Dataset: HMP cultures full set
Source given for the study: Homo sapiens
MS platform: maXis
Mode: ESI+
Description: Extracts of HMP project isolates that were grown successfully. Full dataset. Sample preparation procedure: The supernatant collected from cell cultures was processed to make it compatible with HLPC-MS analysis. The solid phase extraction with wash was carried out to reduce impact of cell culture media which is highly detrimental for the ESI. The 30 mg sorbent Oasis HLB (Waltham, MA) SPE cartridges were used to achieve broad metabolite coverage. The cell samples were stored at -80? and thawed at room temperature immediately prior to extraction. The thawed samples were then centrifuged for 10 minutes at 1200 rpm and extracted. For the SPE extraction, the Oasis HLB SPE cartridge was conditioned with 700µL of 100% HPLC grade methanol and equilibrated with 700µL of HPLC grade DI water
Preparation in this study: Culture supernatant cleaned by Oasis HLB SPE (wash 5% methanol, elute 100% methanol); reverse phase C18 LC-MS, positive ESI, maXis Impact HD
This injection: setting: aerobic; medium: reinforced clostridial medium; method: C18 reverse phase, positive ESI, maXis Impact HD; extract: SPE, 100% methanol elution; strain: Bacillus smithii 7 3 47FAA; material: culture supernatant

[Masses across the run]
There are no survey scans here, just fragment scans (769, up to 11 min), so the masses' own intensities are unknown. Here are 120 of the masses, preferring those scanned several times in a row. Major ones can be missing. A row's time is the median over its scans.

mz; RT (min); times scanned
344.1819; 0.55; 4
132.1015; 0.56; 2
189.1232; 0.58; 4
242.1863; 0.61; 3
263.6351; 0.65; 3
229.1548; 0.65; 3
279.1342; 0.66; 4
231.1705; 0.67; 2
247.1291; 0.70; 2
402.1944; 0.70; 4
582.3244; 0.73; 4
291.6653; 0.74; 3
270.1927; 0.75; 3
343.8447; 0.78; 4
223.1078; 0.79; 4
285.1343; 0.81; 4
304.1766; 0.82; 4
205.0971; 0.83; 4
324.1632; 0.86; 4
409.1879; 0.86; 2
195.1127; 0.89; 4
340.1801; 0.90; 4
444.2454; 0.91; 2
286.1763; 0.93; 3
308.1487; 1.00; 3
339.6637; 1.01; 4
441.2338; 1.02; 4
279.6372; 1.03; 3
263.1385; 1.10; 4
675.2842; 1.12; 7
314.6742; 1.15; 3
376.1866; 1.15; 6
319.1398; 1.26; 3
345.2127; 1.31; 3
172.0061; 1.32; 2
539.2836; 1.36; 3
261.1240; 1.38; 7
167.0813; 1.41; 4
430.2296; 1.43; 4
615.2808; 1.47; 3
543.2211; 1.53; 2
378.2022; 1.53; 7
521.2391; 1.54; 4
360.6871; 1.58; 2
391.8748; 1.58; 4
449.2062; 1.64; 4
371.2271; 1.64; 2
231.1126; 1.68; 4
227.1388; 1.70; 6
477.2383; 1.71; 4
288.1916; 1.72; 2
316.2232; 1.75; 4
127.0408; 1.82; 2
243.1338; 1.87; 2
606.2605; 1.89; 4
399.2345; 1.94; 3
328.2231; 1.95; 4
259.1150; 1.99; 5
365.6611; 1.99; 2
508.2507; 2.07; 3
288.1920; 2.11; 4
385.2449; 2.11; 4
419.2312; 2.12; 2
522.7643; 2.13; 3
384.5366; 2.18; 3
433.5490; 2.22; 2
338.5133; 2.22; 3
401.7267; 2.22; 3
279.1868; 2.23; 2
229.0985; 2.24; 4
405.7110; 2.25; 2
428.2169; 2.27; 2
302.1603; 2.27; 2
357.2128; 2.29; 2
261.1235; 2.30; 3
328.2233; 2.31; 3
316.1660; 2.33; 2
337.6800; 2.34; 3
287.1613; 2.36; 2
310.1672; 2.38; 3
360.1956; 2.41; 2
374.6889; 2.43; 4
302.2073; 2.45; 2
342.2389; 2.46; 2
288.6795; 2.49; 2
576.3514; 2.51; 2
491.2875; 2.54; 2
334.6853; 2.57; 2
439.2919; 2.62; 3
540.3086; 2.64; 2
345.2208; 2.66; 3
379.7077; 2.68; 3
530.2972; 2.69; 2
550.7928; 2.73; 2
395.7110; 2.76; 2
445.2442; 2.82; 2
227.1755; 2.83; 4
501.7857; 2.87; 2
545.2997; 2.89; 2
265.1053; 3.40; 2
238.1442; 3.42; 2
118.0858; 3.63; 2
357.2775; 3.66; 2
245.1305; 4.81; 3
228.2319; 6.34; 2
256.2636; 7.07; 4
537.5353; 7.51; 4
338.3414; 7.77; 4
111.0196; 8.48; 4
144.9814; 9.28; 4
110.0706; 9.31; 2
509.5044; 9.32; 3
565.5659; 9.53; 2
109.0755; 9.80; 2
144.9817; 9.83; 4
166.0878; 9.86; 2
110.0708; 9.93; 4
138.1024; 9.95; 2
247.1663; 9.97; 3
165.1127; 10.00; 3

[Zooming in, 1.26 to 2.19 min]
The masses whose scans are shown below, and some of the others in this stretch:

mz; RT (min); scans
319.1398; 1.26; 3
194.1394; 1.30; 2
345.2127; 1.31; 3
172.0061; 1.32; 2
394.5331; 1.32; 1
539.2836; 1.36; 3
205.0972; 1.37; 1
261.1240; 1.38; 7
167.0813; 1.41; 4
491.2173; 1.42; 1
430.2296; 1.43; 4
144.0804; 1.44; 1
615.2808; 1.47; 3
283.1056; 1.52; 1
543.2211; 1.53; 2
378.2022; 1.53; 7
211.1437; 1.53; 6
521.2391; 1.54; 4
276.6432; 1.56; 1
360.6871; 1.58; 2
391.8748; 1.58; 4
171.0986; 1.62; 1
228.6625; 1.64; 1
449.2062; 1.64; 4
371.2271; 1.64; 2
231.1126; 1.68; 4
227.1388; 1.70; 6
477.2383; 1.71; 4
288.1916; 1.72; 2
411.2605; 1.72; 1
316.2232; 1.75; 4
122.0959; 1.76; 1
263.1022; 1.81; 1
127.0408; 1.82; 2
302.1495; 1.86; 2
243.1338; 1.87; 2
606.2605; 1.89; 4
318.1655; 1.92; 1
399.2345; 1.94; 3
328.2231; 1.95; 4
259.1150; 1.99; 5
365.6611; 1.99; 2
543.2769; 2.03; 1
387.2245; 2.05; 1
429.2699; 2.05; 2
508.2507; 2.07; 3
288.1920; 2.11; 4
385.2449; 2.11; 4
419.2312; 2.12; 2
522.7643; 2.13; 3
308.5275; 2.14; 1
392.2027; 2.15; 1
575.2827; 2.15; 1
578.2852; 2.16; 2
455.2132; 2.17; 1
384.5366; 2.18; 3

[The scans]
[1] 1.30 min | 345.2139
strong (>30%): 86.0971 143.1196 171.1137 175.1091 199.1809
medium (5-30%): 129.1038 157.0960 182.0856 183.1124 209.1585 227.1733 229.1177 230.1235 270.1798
Ion formula probably C15H29N4O5+. This scan alone may not settle the call. Confidence 0.80.
Peaks: 86.0971 = C5H12N+; 157.0960 = C7H13N2O2+; 175.1091 = C10H13N3+•; 183.1124 = C9H15N2O2+; 199.1809 = C11H23N2O+; 209.1585 = C7H21N4O3+; 227.1733 = C12H23N2O2+; 229.1177 = C10H17N2O4+; 270.1798 = C13H24N3O3+ (C2H5NO2 lost)

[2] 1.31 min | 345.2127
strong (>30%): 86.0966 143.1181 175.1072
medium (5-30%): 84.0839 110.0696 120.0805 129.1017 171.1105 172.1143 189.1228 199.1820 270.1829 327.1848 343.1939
Ion formula probably C15H29N4O5+. This scan alone may not settle the call. Confidence 0.81.
Peaks: 86.0966 = C5H12N+; 110.0696 = C5H8N3+; 129.1017 = C6H13N2O+; 143.1181 = C7H15N2O+; 175.1072 = C7H15N2O3+; 189.1228 = C8H17N2O3+

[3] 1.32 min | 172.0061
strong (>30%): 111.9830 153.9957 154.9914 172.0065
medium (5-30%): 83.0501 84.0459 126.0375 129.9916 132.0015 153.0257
Composition C6H6NO3S+; not identified further. This scan alone may not settle the call.

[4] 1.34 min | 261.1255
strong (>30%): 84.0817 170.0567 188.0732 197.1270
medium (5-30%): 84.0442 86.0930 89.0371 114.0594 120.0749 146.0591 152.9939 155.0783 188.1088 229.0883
Composition C14H17N2O3+; not identified further. This scan alone may not settle the call.

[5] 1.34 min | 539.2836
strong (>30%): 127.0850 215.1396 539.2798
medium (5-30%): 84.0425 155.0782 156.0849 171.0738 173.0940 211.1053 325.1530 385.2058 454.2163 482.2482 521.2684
C24H39N6O8+; most likely C24H38N6O8 as [M+H]+. No structure assigned. This scan alone may not settle the call. Confidence 0.88.
Possible structures for C24H38N6O8 [M+H]+ (probability): CC(C)C(NC(=O)C1CCCN1C(=O)CNC(=O)C1CC(O)CN1C(=O)C1CCCN1C(=O)CN)C(=O)O (in silico): 16%; not listed: 84%
Peaks: 215.1396 = C10H19N2O3+; 325.1530 = C16H23NO6+•; 385.2058 = C17H29N4O6+; 454.2163 = C21H32N3O8+ (C3H7N3 lost); 482.2482 = C23H36N3O8+ (CH3N3 lost); 521.2684 = C24H37N6O7+ (H2O lost); 539.2798 = precursor

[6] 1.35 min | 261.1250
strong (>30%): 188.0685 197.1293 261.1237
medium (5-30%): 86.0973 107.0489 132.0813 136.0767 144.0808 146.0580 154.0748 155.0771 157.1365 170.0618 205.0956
[M+H]+ of C14H16N2O3; a weak lead is cyclo(tyrosyl-prolyl), O=C1NC(Cc2ccc(O)cc2)C(=O)N2CCCC12 or something close to it.

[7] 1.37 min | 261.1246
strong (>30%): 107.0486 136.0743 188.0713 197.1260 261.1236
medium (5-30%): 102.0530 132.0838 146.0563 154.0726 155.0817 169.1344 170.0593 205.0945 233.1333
Composition C14H17N2O3+; not identified further.

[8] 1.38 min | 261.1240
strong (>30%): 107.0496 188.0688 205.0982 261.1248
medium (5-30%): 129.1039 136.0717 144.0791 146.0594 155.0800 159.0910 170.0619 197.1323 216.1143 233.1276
Mass differences fit CO to 233.1276. By mass alone: 107.0496 C7H7O+.

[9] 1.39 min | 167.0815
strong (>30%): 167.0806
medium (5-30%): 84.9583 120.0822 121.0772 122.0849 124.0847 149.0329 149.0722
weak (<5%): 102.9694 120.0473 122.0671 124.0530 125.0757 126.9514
C8H11N2O2+; most likely C8H10N2O2 as [M+H]+. No structure assigned.

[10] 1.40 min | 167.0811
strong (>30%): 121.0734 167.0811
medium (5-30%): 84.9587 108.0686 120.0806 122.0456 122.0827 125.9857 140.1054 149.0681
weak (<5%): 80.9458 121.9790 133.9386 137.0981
C8H11N2O2+; most likely C8H10N2O2 as [M+H]+. No structure assigned.

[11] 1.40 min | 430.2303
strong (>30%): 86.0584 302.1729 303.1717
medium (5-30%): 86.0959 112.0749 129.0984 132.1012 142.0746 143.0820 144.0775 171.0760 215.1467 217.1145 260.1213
C18H32N5O7+; most likely C18H31N5O7 as [M+H]+. No structure assigned. Confidence 0.93. Likely class: Carboxylic acids and derivatives. This scan alone may not settle the call.
Possible structures for C18H31N5O7 [M+H]+ (probability): CC(C)CC(NC(=O)CN)C(=O)N1CC(O)CC1C(=O)NCC(=O)NC(C)C(=O)O (in silico): 8%; CCC(C)C(NC(=O)CN)C(=O)N1CC(O)CC1C(=O)NCC(=O)NC(C)C(=O)O (in silico): 3%; not listed: 89%
Peaks: 86.0959 = C5H12N+; 112.0749 = C6H10NO+; 132.1012 = C6H14NO2+; 143.0820 = C6H11N2O2+; 171.0760 = C7H11N2O3+; 260.1213 = C10H18N3O5+

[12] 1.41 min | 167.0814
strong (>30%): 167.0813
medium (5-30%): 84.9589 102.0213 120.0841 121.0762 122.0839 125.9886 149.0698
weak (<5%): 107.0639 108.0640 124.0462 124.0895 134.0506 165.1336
C8H11N2O2+; most likely C8H10N2O2 as [M+H]+. No structure assigned. Confidence 0.83.
Peaks: 121.0762 = C7H9N2+ (CH2O2 lost); 122.0839 = C7H10N2+•; 149.0698 = C8H9N2O+ (H2O lost); 167.0813 = precursor

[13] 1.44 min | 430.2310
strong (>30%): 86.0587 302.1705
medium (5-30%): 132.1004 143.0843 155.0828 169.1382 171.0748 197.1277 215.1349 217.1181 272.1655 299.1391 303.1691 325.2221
C18H32N5O7+; most likely C18H31N5O7 as [M+H]+. No structure assigned. This scan alone may not settle the call. Confidence 0.87.
Peaks: 86.0587 = C4H8NO+; 132.1004 = C6H14NO2+; 143.0843 = C11H11+; 171.0748 = C7H11N2O3+; 197.1277 = C10H17N2O2+; 217.1181 = C9H17N2O4+; 299.1391 = C17H19N2O3+; 302.1705 = C13H24N3O5+; 303.1691 = C17H23N2O3+; 325.2221 = C16H29N4O3+

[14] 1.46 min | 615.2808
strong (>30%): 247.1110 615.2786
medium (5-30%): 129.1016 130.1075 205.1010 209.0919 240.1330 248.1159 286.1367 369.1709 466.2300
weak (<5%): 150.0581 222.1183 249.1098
C26H43N6O9S+; most likely C26H42N6O9S as [M+H]+. No structure assigned. Confidence 0.76.
Peaks: 129.1016 = C6H13N2O+; 150.0581 = C5H12NO2S+; 209.0919 = C10H13N2O3+; 222.1183 = C6H16N5O4+; 240.1330 = C11H18N3O3+; 615.2786 = precursor

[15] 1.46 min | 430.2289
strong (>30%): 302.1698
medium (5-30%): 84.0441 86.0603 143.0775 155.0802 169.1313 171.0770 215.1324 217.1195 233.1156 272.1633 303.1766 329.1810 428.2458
C18H32N5O7+; most likely C18H31N5O7 as [M+H]+. No structure assigned. Confidence 0.88. Likely class: Carboxylic acids and derivatives. This scan alone may not settle the call.
Peaks: 84.0441 = C4H6NO+; 86.0603 = C4H8NO+; 155.0802 = C7H11N2O2+; 171.0770 = C10H9N3+•; 233.1156 = C14H17O3+; 302.1698 = C13H24N3O5+; 329.1810 = C14H25N4O5+

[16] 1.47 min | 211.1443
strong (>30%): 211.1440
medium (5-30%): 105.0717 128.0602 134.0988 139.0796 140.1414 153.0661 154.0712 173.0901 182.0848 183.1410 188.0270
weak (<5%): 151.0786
Ion formula probably C11H19N2O2+. This scan alone may not settle the call.

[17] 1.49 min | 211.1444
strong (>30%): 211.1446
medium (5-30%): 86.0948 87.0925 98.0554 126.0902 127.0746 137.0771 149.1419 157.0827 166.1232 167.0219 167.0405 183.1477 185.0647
C11H19N2O2+; most likely C11H18N2O2 as [M+H]+. No structure assigned. Confidence 0.81.
Peaks: 86.0948 = C5H12N+; 87.0925 = C4H11N2+; 126.0902 = C7H12NO+ (C4H7NO lost); 127.0746 = C7H11O2+ (C4H8N2 lost); 166.1232 = C10H16NO+ (CH3NO lost); 183.1477 = C10H19N2O+ (CO lost); 211.1446 = precursor

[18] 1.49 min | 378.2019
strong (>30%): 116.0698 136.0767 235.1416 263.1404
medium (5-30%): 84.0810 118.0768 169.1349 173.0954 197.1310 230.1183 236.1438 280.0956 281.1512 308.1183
Ion formula probably C19H28N3O5+. Confidence 0.57.
Possible structures for C19H27N3O5 [M+H]+ (probability): Val-Tyr-Pro, CC(C)C(N)C(=O)NC(Cc1ccc(O)cc1)C(=O)N1CCCC1C(=O)O: 20%; Tyr-Val-Pro, CC(C)C(NC(=O)C(N)Cc1ccc(O)cc1)C(=O)N1CCCC1C(=O)O: 13%; not listed: 67%
Peaks: 84.0810 = C5H10N+; 116.0698 = C5H10NO2+; 173.0954 = C12H13O+; 197.1310 = C15H17+; 230.1183 = C14H16NO2+; 235.1416 = C13H19N2O2+; 263.1404 = C17H17N3+•

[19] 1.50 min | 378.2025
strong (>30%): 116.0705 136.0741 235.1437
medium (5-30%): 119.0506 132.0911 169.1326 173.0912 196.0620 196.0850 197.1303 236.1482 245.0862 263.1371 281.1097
[M+H]+ of C19H27N3O5; a weak lead is Tyr-Val-Pro, CC(C)C(NC(=O)C(N)Cc1ccc(O)cc1)C(=O)N1CCCC1C(=O)O or something close to it. Confidence 0.62.
Peaks: 116.0705 = C5H10NO2+; 136.0741 = C8H10NO+; 169.1326 = C9H17N2O+; 173.0912 = C7H13N2O3+; 196.0850 = C12H10N3+; 197.1303 = C15H17+; 235.1437 = C13H19N2O2+; 263.1371 = C14H19N2O3+

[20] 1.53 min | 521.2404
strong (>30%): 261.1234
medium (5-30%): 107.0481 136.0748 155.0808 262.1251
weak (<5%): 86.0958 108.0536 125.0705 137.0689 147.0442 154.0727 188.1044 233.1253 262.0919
Composition C28H33N4O6+; not identified further. Confidence 1.00. Likely class: Carboxylic acids and derivatives.
Peaks: 107.0481 = C7H7O+; 136.0748 = C8H10NO+; 155.0808 = C7H11N2O2+; 261.1234 = C14H17N2O3+

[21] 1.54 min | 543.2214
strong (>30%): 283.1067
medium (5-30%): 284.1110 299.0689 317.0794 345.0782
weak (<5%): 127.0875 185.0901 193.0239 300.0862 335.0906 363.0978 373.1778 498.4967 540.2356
Composition C28H32N4NaO6+; not identified further. Confidence 0.91.
Peaks: 299.0689 = C20H11O3+; 345.0782 = C13H14N4NaO6+

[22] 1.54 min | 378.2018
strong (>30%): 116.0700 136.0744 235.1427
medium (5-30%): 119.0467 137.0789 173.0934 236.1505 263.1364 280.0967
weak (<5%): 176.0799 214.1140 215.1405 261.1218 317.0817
[M+H]+ of C19H27N3O5; a weak lead is Tyr-Val-Pro, CC(C)C(NC(=O)C(N)Cc1ccc(O)cc1)C(=O)N1CCCC1C(=O)O or something close to it. Confidence 0.68.
Peaks: 116.0700 = C5H10NO2+; 119.0467 = C6H5N3+•; 136.0744 = C8H10NO+; 176.0799 = C9H10N3O+; 235.1427 = C13H19N2O2+; 236.1505 = C13H20N2O2+•; 261.1218 = C14H17N2O3+; 263.1364 = C14H19N2O3+

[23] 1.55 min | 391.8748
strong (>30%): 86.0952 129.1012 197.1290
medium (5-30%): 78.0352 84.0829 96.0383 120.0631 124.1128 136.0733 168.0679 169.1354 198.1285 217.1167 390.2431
By mass alone: 124.1128 C8H14N+, 86.0952 C5H12N+.

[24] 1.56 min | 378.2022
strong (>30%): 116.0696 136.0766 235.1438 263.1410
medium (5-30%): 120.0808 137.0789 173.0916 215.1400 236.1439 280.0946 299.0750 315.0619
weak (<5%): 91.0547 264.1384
Likely Tyr-Val-Pro, CC(C)C(NC(=O)C(N)Cc1ccc(O)cc1)C(=O)N1CCCC1C(=O)O or a close isomer (C19H27N3O5, [M+H]+). Confidence 0.75.
Peaks: 91.0547 = C7H7+; 116.0696 = C5H10NO2+; 173.0916 = C7H13N2O3+; 235.1438 = C13H19N2O2+; 236.1439 = C17H18N+; 263.1410 = C17H17N3+•; 264.1384 = C18H18NO+

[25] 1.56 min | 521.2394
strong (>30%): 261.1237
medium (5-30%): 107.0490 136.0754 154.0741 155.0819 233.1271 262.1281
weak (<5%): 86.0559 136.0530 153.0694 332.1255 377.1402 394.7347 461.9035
Composition C28H33N4O6+; not identified further. Confidence 1.00.
Peaks: 107.0490 = C7H7O+; 136.0754 = C8H10NO+; 155.0819 = C7H11N2O2+; 233.1271 = C13H17N2O2+; 261.1237 = C14H17N2O3+

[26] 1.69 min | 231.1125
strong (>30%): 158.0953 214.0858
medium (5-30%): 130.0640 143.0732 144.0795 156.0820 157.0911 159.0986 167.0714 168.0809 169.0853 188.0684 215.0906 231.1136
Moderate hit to Tetrahydroharman-3-carboxylic acid, CC1NC(C(=O)O)Cc2c1[nH]c1ccccc21; C13H14N2O2 as [M+H]+. The formula is firmer than the structure.
Peaks: 130.0640 = C9H8N+; 143.0732 = C10H9N+•; 158.0953 = C11H12N+ (C2H3NO2 lost); 168.0809 = C12H10N+ (CH5NO2 lost); 188.0684 = C11H10NO2+ (C2H5N lost); 214.0858 = C13H12NO2+ (NH3 lost); 231.1136 = precursor

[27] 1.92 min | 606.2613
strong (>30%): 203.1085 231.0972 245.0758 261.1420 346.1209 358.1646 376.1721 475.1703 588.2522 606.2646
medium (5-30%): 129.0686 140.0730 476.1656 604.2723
C31H34F2N7O4+ fits the precursor's mass; [M+H]+ of C31H33F2N7O4. Structure not assigned.
Peaks: 129.0686 = C10H9+; 588.2522 = C31H32F2N7O3+ (H2O lost); 606.2646 = precursor

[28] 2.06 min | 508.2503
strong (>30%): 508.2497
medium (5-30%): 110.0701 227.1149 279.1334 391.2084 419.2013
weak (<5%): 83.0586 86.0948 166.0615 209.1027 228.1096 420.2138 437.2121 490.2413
C22H34N7O7+; most likely C22H33N7O7 as [M+H]+. No structure assigned. Confidence 0.84. Likely class: Polypeptides.
Possible structures for C22H33N7O7 [M+H]+ (probability): CC(C)CC(NC(=O)CNC(=O)C1CCC(=O)N1)C(=O)NC(Cc1cnc[nH]1)C(=O)NC(C)C(=O)O (in silico): 12%; CCC(C)C(NC(=O)CNC(=O)C1CCC(=O)N1)C(=O)NC(Cc1cnc[nH]1)C(=O)NC(C)C(=O)O (in silico): 7%; not listed: 81%
Peaks: 110.0701 = C5H8N3+; 209.1027 = C9H13N4O2+; 391.2084 = C18H27N6O4+; 419.2013 = C19H27N6O5+ (C3H7NO2 lost); 437.2121 = C19H29N6O6+ (C3H5NO lost); 490.2413 = C22H32N7O6+ (H2O lost); 508.2497 = precursor

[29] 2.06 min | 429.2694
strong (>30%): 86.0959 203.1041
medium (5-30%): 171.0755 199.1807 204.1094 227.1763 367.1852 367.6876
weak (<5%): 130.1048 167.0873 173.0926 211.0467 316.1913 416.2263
C20H37N4O6+; most likely C20H36N4O6 as [M+H]+. No structure assigned. Confidence 0.90.
Peaks: 86.0959 = C5H12N+; 171.0755 = C7H11N2O3+; 173.0926 = C7H13N2O3+; 199.1807 = C11H23N2O+; 203.1041 = C11H13N3O+•; 316.1913 = C19H26NO3+

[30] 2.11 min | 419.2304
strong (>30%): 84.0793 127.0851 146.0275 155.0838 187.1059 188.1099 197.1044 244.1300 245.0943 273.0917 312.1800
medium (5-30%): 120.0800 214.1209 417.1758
By mass alone: 84.0793 C5H10N+.

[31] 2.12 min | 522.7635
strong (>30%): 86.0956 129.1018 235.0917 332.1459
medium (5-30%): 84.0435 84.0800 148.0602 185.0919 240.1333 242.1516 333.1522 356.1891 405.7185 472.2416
By mass alone: 86.0956 C5H12N+, 84.0800 C5H10N+, 84.0435 C4H6NO+.

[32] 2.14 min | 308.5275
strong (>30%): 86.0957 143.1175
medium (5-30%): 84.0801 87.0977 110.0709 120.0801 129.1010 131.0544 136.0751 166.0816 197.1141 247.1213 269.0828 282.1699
By mass alone: 86.0957 C5H12N+, 84.0801 C5H10N+.

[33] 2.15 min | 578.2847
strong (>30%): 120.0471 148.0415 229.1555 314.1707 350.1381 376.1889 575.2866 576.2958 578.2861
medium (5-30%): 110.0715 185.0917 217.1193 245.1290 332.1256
C24H44N5O9S+; most likely C24H43N5O9S as [M+H]+. No structure assigned. Confidence 0.82.
Possible structures for C24H43N5O9S [M+H]+ (probability): CC(C)CC(NC(=O)C1CCCN1C(=O)C(CCS(C)=O)NC(=O)C(NC(=O)C(N)C(C)O)C(C)O)C(=O)O (in silico): 7%; CCC(C)C(NC(=O)C1CCCN1C(=O)C(CCS(C)=O)NC(=O)C(NC(=O)C(N)C(C)O)C(C)O)C(=O)O (in silico): 3%; not listed: 90%
Peaks: 110.0715 = C5H8N3+; 120.0471 = C4H10NOS+; 148.0415 = C5H10NO2S+; 185.0917 = C8H13N2O3+; 217.1193 = C12H15N3O+•; 332.1256 = C13H22N3O5S+; 350.1381 = C13H24N3O6S+; 376.1889 = C16H30N3O5S+; 578.2861 = precursor

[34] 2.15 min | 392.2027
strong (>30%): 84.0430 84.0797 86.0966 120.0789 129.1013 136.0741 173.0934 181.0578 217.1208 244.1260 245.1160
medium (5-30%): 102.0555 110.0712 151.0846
By mass alone: 102.0555 C4H8NO2+, 86.0966 C5H12N+, 84.0797 C5H10N+.

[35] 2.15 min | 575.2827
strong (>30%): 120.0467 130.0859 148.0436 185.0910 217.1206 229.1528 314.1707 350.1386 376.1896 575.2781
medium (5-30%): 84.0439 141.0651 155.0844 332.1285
[M+H]+ of C27H38N6O8; a weak lead is NC(=O)CCC(NC(=O)C1CCCN1C(=O)C1CCCN1C(=O)C(N)Cc1ccccc1)C(=O)NC(CO)C(=O)O or something close to it. This scan alone may not settle the call. Confidence 0.69.
Peaks: 84.0439 = C4H6NO+; 130.0859 = C6H12NO2+; 141.0651 = C6H9N2O2+; 155.0844 = C12H11+; 185.0910 = C8H13N2O3+; 217.1206 = C14H17O2+; 229.1528 = C11H21N2O3+; 314.1707 = C14H24N3O5+; 350.1386 = C21H20NO4+; 376.1896 = C24H26NO3+; 575.2781 = precursor

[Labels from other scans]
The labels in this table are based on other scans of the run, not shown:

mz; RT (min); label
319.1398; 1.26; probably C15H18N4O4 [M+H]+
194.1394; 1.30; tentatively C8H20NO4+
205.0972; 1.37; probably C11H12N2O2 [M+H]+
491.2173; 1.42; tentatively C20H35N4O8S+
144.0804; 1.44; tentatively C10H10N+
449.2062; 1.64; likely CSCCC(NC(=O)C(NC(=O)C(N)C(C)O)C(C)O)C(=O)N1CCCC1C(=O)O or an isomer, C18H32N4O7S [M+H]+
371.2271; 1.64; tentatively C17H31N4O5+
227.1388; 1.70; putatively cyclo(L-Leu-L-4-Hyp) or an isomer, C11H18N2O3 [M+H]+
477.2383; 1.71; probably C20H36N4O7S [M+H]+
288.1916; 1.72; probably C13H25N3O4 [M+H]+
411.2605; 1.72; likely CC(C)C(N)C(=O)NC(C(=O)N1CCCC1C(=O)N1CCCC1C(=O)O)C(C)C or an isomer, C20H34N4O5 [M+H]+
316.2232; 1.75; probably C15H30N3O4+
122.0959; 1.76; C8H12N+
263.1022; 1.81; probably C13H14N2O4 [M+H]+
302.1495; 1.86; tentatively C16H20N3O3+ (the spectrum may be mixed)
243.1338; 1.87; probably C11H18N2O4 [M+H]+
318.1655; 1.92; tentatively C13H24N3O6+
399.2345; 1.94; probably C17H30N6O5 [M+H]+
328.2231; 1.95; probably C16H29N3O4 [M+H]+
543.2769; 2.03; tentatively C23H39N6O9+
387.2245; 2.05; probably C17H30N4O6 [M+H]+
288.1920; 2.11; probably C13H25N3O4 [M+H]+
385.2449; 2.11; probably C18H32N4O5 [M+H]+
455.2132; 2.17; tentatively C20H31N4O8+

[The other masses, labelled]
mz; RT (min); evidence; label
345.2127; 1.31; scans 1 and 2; tentatively C15H29N4O5+
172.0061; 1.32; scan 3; probably C6H6NO3S+
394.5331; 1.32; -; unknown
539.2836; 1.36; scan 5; probably C24H38N6O8 [M+H]+
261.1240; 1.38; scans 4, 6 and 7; tentatively cyclo(tyrosyl-prolyl) or an isomer, C14H16N2O3 [M+H]+
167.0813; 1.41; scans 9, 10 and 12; probably C8H10N2O2 [M+H]+
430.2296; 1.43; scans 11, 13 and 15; probably C18H31N5O7 [M+H]+
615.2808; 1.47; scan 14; probably C26H42N6O9S [M+H]+
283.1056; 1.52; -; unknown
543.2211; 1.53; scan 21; C28H32N4NaO6+
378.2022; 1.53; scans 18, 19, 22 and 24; likely Tyr-Val-Pro or an isomer, C19H27N3O5 [M+H]+
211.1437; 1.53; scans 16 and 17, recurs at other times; probably C11H18N2O2 [M+H]+ (perhaps background, or a peak's tail)
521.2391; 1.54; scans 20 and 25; C28H33N4O6+
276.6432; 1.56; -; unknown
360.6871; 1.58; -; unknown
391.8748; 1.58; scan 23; unknown
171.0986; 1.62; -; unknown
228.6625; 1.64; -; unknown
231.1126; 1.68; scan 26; tentatively Tetrahydroharman-3-carboxylic acid or an isomer, C13H14N2O2 [M+H]+
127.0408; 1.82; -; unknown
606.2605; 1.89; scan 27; probably C31H33F2N7O4 [M+H]+
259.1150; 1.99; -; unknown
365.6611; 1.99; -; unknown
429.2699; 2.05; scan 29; probably C20H36N4O6 [M+H]+
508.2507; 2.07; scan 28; probably C22H33N7O7 [M+H]+
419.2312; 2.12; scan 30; unknown
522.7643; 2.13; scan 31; unknown
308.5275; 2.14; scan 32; unknown
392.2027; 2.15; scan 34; unknown
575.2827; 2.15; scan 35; tentatively NC(=O)CCC(NC(=O)C1CCCN1C(=O)C1CCCN1C(=O)C(N)Cc1ccccc1)C(=O)NC(CO)C(=O)O or an isomer, C27H38N6O8 [M+H]+
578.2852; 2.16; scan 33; probably C24H43N5O9S [M+H]+
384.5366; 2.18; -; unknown